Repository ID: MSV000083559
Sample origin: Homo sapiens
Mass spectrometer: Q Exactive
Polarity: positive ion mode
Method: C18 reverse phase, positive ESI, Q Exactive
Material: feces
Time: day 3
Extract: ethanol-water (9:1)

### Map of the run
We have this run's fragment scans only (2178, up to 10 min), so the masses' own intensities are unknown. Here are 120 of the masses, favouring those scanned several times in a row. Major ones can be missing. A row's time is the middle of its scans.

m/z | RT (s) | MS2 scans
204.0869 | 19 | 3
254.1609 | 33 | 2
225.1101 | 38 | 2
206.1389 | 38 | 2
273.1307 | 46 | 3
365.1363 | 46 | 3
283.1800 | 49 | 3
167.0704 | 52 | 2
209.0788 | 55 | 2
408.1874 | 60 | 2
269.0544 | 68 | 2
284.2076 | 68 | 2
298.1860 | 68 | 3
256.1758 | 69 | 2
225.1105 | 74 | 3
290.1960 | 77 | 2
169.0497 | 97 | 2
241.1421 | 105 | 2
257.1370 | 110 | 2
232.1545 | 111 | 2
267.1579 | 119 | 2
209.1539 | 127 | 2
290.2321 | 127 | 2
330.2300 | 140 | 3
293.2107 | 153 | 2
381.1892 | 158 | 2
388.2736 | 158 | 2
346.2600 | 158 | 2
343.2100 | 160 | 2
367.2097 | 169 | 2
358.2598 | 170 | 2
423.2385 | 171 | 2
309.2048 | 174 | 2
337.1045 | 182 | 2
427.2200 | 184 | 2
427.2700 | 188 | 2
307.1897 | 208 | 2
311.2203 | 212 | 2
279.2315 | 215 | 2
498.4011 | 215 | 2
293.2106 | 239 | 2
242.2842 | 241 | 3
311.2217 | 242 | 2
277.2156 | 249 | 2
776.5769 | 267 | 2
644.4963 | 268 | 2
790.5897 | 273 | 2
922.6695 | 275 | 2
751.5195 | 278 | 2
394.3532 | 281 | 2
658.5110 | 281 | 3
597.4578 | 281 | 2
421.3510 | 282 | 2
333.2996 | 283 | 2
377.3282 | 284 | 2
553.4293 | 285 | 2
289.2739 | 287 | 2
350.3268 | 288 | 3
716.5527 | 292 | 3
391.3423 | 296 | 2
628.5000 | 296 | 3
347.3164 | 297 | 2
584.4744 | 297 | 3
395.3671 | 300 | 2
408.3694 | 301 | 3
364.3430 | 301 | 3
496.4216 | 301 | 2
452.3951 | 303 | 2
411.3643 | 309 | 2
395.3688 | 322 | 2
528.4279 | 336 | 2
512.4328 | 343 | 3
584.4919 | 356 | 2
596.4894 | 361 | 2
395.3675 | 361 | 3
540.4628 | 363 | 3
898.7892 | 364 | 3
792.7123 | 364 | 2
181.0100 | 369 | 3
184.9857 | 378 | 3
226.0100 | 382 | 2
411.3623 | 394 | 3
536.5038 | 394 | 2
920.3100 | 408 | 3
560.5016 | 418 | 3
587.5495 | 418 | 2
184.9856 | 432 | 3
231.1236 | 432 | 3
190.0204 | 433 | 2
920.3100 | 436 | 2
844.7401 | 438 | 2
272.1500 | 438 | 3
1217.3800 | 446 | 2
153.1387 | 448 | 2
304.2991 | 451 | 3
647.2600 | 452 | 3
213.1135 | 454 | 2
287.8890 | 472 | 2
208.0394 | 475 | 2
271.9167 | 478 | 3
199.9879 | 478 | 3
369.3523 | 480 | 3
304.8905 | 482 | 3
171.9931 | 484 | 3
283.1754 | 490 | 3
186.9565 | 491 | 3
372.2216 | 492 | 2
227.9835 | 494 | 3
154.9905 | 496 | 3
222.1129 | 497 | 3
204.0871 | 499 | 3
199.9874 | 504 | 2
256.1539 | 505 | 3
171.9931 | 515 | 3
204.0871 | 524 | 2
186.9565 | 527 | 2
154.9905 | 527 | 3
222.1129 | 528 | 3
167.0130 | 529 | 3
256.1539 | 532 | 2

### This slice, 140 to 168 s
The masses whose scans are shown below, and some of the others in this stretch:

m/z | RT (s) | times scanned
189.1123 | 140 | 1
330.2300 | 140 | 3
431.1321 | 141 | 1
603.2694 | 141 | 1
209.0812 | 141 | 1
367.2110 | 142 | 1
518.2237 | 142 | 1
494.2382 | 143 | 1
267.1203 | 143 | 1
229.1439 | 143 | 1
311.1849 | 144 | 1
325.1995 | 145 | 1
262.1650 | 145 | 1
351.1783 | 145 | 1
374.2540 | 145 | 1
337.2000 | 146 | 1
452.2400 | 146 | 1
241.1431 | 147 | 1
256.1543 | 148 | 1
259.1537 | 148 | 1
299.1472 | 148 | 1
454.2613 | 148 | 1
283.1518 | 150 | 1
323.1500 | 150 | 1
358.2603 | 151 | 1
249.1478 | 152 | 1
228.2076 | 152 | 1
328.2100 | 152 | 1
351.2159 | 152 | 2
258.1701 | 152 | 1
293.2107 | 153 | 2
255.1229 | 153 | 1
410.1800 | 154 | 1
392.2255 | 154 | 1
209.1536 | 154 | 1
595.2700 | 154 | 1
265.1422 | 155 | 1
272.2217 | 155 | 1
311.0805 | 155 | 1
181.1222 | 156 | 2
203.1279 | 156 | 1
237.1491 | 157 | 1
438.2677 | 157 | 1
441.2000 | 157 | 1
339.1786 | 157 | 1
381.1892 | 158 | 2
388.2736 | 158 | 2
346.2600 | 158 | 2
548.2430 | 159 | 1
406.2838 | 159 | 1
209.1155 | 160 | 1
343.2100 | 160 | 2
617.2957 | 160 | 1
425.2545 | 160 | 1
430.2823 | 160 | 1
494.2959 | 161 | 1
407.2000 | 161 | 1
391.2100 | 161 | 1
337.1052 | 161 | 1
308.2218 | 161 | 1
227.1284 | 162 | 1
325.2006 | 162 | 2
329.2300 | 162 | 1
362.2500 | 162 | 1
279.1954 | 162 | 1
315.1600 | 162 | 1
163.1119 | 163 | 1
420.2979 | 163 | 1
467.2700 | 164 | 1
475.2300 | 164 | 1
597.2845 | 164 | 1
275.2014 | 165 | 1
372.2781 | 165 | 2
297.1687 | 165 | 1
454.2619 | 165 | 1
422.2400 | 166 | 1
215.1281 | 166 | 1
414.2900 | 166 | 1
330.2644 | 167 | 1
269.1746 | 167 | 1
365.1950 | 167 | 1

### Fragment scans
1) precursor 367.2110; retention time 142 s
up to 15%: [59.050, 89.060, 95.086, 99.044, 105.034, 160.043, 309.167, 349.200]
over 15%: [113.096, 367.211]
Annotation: Ion C20H31O6+, likely [M+H]+ of C20H30O6; structure open. This scan alone may not settle the call. Estimated probability 0.70.
Peaks: 59.050 C3H7O+; 89.060 C4H9O2+; 95.086 C7H11+; 99.044 C5H7O2+; 105.034 C7H5O+; 113.096 C7H13O+; 349.200 C20H29O5+; 367.211 precursor

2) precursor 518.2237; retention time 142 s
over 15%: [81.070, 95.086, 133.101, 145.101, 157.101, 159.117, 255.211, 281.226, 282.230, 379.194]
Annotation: Tentative composition C24H40NO7S2+. Estimated probability 0.50.
Peaks: 81.070 C6H9+; 95.086 C7H11+; 133.101 C10H13+; 145.101 C11H13+; 157.101 C12H13+; 159.117 C12H15+; 255.211 C19H27+; 281.226 C21H29+; 379.194 C21H31O4S+

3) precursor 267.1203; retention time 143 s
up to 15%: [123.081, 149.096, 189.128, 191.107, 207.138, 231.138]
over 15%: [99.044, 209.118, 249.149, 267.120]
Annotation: Ion C12H20NaO5+, likely [M+Na]+ of C12H20O5; structure open. Estimated probability 0.85.
Peaks: 99.044 C5H7O2+; 123.081 C8H11O+; 149.096 C10H13O+; 191.107 C12H15O2+; 209.118 C12H17O3+; 267.120 precursor

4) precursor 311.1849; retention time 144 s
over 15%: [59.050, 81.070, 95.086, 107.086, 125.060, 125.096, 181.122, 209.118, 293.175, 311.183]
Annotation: Ion C17H27O5+, likely [M+H]+ of C17H26O5; structure open. This scan alone may not settle the call. Estimated probability 0.78.
Peaks: 59.050 C3H7O+; 81.070 C6H9+; 95.086 C7H11+; 107.086 C8H11+; 125.060 C7H9O2+; 125.096 C8H13O+; 181.122 C11H17O2+; 209.118 C12H17O3+; 293.175 C17H25O4+; 311.183 precursor

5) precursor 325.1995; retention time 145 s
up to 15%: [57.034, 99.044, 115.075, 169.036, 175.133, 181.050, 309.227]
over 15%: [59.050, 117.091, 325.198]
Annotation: Tentative formulas, best first: C18H29O5+, score 0.75. Assuming C18H29O5+: assigned product ions: 181.050 C9H9O4+, 175.133 C9H19O3+, 117.091 C6H13O2+, 115.075 C6H11O2+, 99.044 C5H7O2+, 59.050 C3H7O+, 57.034 C3H5O+.

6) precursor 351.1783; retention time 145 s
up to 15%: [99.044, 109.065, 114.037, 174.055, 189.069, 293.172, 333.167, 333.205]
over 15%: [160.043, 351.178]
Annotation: Tentative composition C17H28NaO6+. This scan alone may not settle the call.

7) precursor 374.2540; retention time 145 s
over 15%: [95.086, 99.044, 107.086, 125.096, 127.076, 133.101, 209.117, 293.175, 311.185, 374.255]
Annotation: Ion C19H36NO6+, likely [M+NH4]+ of C19H32O6; structure open. Estimated probability 0.84.
Peaks: 95.086 C7H11+; 99.044 C5H7O2+; 107.086 C8H11+; 125.096 C8H13O+; 127.076 C7H11O2+; 133.101 C10H13+; 293.175 C17H25O4+; 311.185 C17H27O5+; 374.255 precursor

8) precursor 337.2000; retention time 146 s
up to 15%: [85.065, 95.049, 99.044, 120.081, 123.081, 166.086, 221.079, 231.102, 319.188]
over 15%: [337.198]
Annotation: Losses from the precursor: H2O to 319.188. Small ions: 123.081 C8H11O+, 120.081 C8H10N+.

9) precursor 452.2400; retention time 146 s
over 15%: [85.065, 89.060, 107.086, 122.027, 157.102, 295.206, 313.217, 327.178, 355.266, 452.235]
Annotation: Small ions: 157.102 C12H13+, 107.086 C8H11+, 89.060 C4H9O2+.

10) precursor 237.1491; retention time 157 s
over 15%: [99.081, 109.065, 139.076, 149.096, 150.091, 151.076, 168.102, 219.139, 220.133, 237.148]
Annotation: Ion C14H21O3+, likely [M+H]+ of C14H20O3; structure open. Estimated probability 0.85.
Peaks: 99.081 C6H11O+; 109.065 C7H9O+; 139.076 C8H11O2+; 149.096 C10H13O+; 151.076 C9H11O2+; 219.139 C14H19O2+; 237.148 precursor

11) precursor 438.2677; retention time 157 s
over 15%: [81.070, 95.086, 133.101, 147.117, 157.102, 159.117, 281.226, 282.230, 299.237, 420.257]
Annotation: Ion C24H40NO4S+, likely [M+H]+ of C24H39NO4S; structure open. Estimated probability 0.98. Likely class: Steroids and steroid derivatives.
Peaks: 81.070 C6H9+; 95.086 C7H11+; 133.101 C10H13+; 147.117 C11H15+; 157.102 C12H13+; 159.117 C12H15+; 281.226 C21H29+; 299.237 C21H31O+; 420.257 C24H38NO3S+

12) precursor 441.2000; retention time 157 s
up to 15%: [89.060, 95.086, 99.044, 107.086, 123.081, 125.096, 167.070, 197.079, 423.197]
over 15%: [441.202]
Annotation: Tentative composition C24H29N2O6+. The call may need more than this one scan. Estimated probability 0.57.
Candidates for C24H28N2O6 [M+H]+, with the chance of each: Diferuloyl putrescine, COc1cc(C=CC(=O)NCCCCNC(=O)C=Cc2ccc(O)c(OC)c2)ccc1O, p=50%; something else, p=50%
Peaks: 95.086 C7H11+; 99.044 C5H7O2+; 107.086 C8H11+; 123.081 C8H11O+; 125.096 C8H13O+; 167.070 C9H11O3+; 441.202 precursor

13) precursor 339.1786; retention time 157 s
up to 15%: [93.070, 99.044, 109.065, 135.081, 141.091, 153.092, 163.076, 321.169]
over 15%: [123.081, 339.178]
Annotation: Tentative composition C18H27O6+. Estimated probability 0.81.
Peaks: 93.070 C7H9+; 99.044 C5H7O2+; 109.065 C7H9O+; 123.081 C8H11O+; 135.081 C9H11O+; 141.091 C8H13O2+; 153.092 C9H13O2+; 163.076 C10H11O2+; 321.169 C18H25O5+; 339.178 precursor

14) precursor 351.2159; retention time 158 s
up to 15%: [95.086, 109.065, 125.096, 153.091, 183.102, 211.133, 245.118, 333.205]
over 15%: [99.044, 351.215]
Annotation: The ion is C20H31O5+. This scan alone may not settle the call. Estimated probability 0.97.
Peaks: 95.086 C7H11+; 99.044 C5H7O2+; 109.065 C7H9O+; 125.096 C8H13O+; 153.091 C9H13O2+; 183.102 C10H15O3+; 211.133 C12H19O3+; 333.205 C20H29O4+; 351.215 precursor

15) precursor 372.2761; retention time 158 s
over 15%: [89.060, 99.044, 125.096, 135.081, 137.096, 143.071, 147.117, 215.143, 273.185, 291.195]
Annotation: Ion C20H38NO5+, likely [M+NH4]+ of C20H34O5; structure open. This scan alone may not settle the call. Estimated probability 0.76.
Peaks: 99.044 C5H7O2+; 125.096 C8H13O+; 135.081 C9H11O+; 137.096 C9H13O+; 143.071 C7H11O3+; 147.117 C11H15+; 273.185 C18H25O2+; 291.195 C18H27O3+

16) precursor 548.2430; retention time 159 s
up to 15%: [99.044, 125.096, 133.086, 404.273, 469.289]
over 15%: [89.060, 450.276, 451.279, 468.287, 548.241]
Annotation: Losses from the precursor: SO3 to 468.287. Small ions: 89.060 C4H9O2+.

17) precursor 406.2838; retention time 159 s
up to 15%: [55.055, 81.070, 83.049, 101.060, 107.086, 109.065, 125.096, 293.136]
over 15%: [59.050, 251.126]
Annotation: Small ions: 107.086 C8H11+, 81.070 C6H9+, 59.050 C3H7O+, 55.055 C4H7+.

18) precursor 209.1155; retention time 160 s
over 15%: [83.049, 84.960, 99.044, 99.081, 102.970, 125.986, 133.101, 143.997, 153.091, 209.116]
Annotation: Ion C10H18NaO3+, likely [M+Na]+ of C10H18O3; structure open. Another ion of the same compound would help confirm this. Estimated probability 0.89.
Peaks: 83.049 C5H7O+; 99.044 C5H7O2+; 99.081 C6H11O+; 133.101 C10H13+; 153.091 C9H13O2+; 209.116 precursor

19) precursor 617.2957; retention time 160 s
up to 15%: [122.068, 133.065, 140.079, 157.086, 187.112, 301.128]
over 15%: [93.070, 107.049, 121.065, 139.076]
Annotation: Tentative composition C33H45O11+. Estimated probability 0.79.
Peaks: 93.070 C7H9+; 107.049 C7H7O+; 121.065 C8H9O+; 133.065 C9H9O+; 139.076 C8H11O2+; 157.086 C8H13O3+; 187.112 C13H15O+; 301.128 C14H21O7+

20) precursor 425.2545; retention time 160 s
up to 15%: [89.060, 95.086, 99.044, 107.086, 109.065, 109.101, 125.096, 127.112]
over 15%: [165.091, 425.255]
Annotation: Tentative composition C23H37O7+. Estimated probability 0.57.
Peaks: 89.060 C4H9O2+; 95.086 C7H11+; 99.044 C5H7O2+; 107.086 C8H11+; 109.065 C7H9O+; 109.101 C8H13+; 125.096 C8H13O+; 127.112 C8H15O+; 165.091 C10H13O2+; 425.255 precursor

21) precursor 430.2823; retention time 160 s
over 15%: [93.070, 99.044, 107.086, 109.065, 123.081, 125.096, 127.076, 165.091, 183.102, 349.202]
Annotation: Ion C22H40NO7+, likely [M+NH4]+ of C22H36O7; structure open. This scan alone may not settle the call. Estimated probability 0.79.
Peaks: 93.070 C7H9+; 99.044 C5H7O2+; 107.086 C8H11+; 109.065 C7H9O+; 123.081 C8H11O+; 125.096 C8H13O+; 127.076 C7H11O2+; 165.091 C10H13O2+; 183.102 C10H15O3+; 349.202 C20H29O5+

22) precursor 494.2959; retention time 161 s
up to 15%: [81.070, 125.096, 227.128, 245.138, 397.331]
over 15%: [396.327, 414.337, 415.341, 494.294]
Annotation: Ion C27H44NO5S+, likely [M+H]+ of C27H43NO5S; structure open. Estimated probability 0.77.
Peaks: 81.070 C6H9+; 125.096 C8H13O+; 227.128 C12H19O4+; 245.138 C12H21O5+; 396.327 C27H42NO+; 414.337 C27H44NO2+; 494.294 precursor

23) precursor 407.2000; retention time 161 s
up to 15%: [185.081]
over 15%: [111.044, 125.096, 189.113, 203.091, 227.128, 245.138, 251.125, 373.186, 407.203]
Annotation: Unknown.

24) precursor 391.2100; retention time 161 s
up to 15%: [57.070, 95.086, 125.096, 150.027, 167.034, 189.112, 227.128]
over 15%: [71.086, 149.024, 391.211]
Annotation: Ion C22H31O6+, likely [M+H]+ of C22H30O6; structure open. This scan alone may not settle the call. Estimated probability 0.72.
Peaks: 57.070 C4H9+; 71.086 C5H11+; 95.086 C7H11+; 125.096 C8H13O+; 149.024 C8H5O3+; 167.034 C8H7O4+; 189.112 C9H17O4+; 227.128 C12H19O4+; 391.211 precursor

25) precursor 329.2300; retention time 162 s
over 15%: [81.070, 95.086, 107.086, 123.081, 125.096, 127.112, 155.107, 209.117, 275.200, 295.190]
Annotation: Ion C18H33O5+, likely [M+H]+ of C18H32O5; structure open. Estimated probability 0.83.
Peaks: 81.070 C6H9+; 95.086 C7H11+; 107.086 C8H11+; 123.081 C8H11O+; 125.096 C8H13O+; 127.112 C8H15O+; 155.107 C9H15O2+; 275.200 C18H27O2+; 295.190 C17H27O4+

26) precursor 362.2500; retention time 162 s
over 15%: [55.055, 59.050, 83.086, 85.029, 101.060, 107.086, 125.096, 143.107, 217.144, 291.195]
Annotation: Small ions: 107.086 C8H11+, 85.029 C4H5O2+, 83.086 C6H11+, 59.050 C3H7O+, 55.055 C4H7+.

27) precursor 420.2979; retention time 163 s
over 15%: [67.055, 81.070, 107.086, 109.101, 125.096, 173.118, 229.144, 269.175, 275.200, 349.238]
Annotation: Ion C21H42NO7+, likely [M+NH4]+ of C21H38O7; structure open. This scan alone may not settle the call. Estimated probability 0.82.
Peaks: 67.055 C5H7+; 81.070 C6H9+; 107.086 C8H11+; 109.101 C8H13+; 125.096 C8H13O+; 173.118 C9H17O3+; 229.144 C12H21O4+; 275.200 C18H27O2+; 349.238 C21H33O4+

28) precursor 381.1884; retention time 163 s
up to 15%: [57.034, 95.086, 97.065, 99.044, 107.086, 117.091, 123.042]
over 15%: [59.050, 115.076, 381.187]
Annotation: Tentative composition C18H30NaO7+. Estimated probability 0.56.
Peaks: 57.034 C3H5O+; 59.050 C3H7O+; 95.086 C7H11+; 97.065 C6H9O+; 99.044 C5H7O2+; 107.086 C8H11+; 115.076 C6H11O2+; 117.091 C6H13O2+; 123.042 C5H8NaO2+; 381.187 precursor

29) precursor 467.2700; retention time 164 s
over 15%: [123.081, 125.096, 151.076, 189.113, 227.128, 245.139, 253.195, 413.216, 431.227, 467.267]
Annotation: No annotation.

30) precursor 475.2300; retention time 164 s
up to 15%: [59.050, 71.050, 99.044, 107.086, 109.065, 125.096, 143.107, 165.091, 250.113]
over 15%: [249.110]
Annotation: The ion is C24H36NaO8+. Estimated probability 0.95.
Peaks: 59.050 C3H7O+; 71.050 C4H7O+; 99.044 C5H7O2+; 107.086 C8H11+; 109.065 C7H9O+; 125.096 C8H13O+; 143.107 C8H15O2+; 165.091 C10H13O2+; 249.110 C12H18NaO4+

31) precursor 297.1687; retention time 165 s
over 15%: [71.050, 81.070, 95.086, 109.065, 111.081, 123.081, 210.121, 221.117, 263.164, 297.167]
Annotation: Small ions: 95.086 C7H11+, 81.070 C6H9+, 71.050 C4H7O+.

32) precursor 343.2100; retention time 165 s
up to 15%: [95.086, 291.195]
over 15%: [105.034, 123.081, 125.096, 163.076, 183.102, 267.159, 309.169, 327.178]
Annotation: Tentative composition C18H31O6+. This scan alone may not settle the call. Estimated probability 0.74.
Peaks: 95.086 C7H11+; 105.034 C7H5O+; 123.081 C8H11O+; 125.096 C8H13O+; 163.076 C10H11O2+; 183.102 C10H15O3+; 267.159 C15H23O4+; 309.169 C17H25O5+

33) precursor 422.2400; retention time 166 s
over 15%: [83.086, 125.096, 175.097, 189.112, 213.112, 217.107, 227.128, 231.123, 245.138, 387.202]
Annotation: Tentative composition C19H36NO9+.
Peaks: 83.086 C6H11+; 125.096 C8H13O+; 175.097 C8H15O4+; 189.112 C9H17O4+; 213.112 C11H17O4+; 217.107 C10H17O5+; 227.128 C12H19O4+; 231.123 C11H19O5+; 245.138 C12H21O5+; 387.202 C19H31O8+

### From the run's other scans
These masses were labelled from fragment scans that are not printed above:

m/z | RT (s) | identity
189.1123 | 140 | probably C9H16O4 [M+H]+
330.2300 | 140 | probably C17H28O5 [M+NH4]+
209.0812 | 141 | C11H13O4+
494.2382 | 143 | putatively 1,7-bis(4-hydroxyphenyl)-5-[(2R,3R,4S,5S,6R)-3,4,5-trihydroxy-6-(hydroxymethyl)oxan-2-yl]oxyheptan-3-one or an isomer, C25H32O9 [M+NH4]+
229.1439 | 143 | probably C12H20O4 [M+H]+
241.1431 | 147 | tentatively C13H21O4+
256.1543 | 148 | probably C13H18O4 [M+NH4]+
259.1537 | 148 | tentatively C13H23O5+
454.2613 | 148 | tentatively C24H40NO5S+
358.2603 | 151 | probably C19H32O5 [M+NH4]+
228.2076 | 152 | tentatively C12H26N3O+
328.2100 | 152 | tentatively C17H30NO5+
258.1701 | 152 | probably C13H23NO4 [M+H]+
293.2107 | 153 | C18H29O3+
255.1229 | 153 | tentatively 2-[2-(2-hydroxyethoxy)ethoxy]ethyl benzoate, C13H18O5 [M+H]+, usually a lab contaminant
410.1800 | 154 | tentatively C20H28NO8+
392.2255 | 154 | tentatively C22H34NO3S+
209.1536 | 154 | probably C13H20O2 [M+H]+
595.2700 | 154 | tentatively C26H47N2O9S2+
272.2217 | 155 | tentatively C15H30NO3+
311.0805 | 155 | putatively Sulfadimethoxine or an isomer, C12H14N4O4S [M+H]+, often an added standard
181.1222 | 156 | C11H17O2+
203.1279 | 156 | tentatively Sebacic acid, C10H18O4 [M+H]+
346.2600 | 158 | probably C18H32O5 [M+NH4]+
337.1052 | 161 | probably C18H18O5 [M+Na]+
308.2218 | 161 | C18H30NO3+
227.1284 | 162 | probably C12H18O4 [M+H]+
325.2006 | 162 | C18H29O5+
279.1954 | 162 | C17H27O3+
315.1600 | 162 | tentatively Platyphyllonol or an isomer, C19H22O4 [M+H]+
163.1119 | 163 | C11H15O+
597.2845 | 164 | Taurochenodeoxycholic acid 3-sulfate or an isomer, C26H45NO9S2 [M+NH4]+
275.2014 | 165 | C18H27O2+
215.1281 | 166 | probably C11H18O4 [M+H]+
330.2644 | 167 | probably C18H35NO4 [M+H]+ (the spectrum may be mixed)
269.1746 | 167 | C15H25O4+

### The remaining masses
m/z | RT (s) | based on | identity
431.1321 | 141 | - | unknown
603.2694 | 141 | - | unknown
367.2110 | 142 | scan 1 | probably C20H30O6 [M+H]+
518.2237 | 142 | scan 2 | tentatively C24H40NO7S2+
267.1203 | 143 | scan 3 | probably C12H20O5 [M+Na]+
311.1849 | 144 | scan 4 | probably C17H26O5 [M+H]+
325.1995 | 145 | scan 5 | unknown
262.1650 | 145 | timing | probably [M+NH4]+ of the molecule that gives 267.1203 (C12H20O5)
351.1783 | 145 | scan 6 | tentatively C17H28NaO6+
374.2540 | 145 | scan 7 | probably C19H32O6 [M+NH4]+
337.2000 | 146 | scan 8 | unknown
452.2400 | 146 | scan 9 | unknown
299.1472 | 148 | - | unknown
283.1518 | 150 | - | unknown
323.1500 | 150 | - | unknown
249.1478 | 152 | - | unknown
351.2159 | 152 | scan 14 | probably C20H31O5+
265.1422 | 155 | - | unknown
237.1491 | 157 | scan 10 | probably C14H20O3 [M+H]+
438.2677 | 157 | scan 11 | probably C24H39NO4S [M+H]+
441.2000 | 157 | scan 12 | tentatively C24H29N2O6+
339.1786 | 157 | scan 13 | tentatively C18H27O6+
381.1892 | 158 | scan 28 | tentatively C18H30NaO7+
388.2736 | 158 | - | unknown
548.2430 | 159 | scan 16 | unknown
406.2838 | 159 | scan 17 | unknown
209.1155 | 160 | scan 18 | probably C10H18O3 [M+Na]+
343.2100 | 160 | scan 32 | tentatively C18H31O6+
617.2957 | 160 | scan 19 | tentatively C33H45O11+
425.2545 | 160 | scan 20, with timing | tentatively C23H37O7+, though it may just be [M+Na]+ of the molecule that gives 420.2979 (C21H38O7)
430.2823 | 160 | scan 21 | probably C22H36O7 [M+NH4]+
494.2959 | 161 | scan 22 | probably C27H43NO5S [M+H]+
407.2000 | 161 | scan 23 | unknown
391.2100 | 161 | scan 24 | probably C22H30O6 [M+H]+
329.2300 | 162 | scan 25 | probably C18H32O5 [M+H]+
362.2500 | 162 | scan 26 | unknown
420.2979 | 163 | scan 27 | probably C21H38O7 [M+NH4]+
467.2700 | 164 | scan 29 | unknown
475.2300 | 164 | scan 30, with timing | probably [2M+Na]+ of the molecule that gives 227.1284 (C12H18O4)
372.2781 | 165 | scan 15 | probably C20H34O5 [M+NH4]+
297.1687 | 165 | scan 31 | unknown
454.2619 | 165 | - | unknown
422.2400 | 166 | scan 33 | tentatively C19H36NO9+
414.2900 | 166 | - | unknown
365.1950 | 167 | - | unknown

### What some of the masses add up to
- At 143 s, 2 masses probably come from one molecule, C12H20O5: 267.1203 [M+Na]+ and 262.1650 [M+NH4]+.
- At 162 s, 2 masses probably come from one molecule, C12H18O4: 227.1284 [M+H]+ and 475.2300 [2M+Na]+.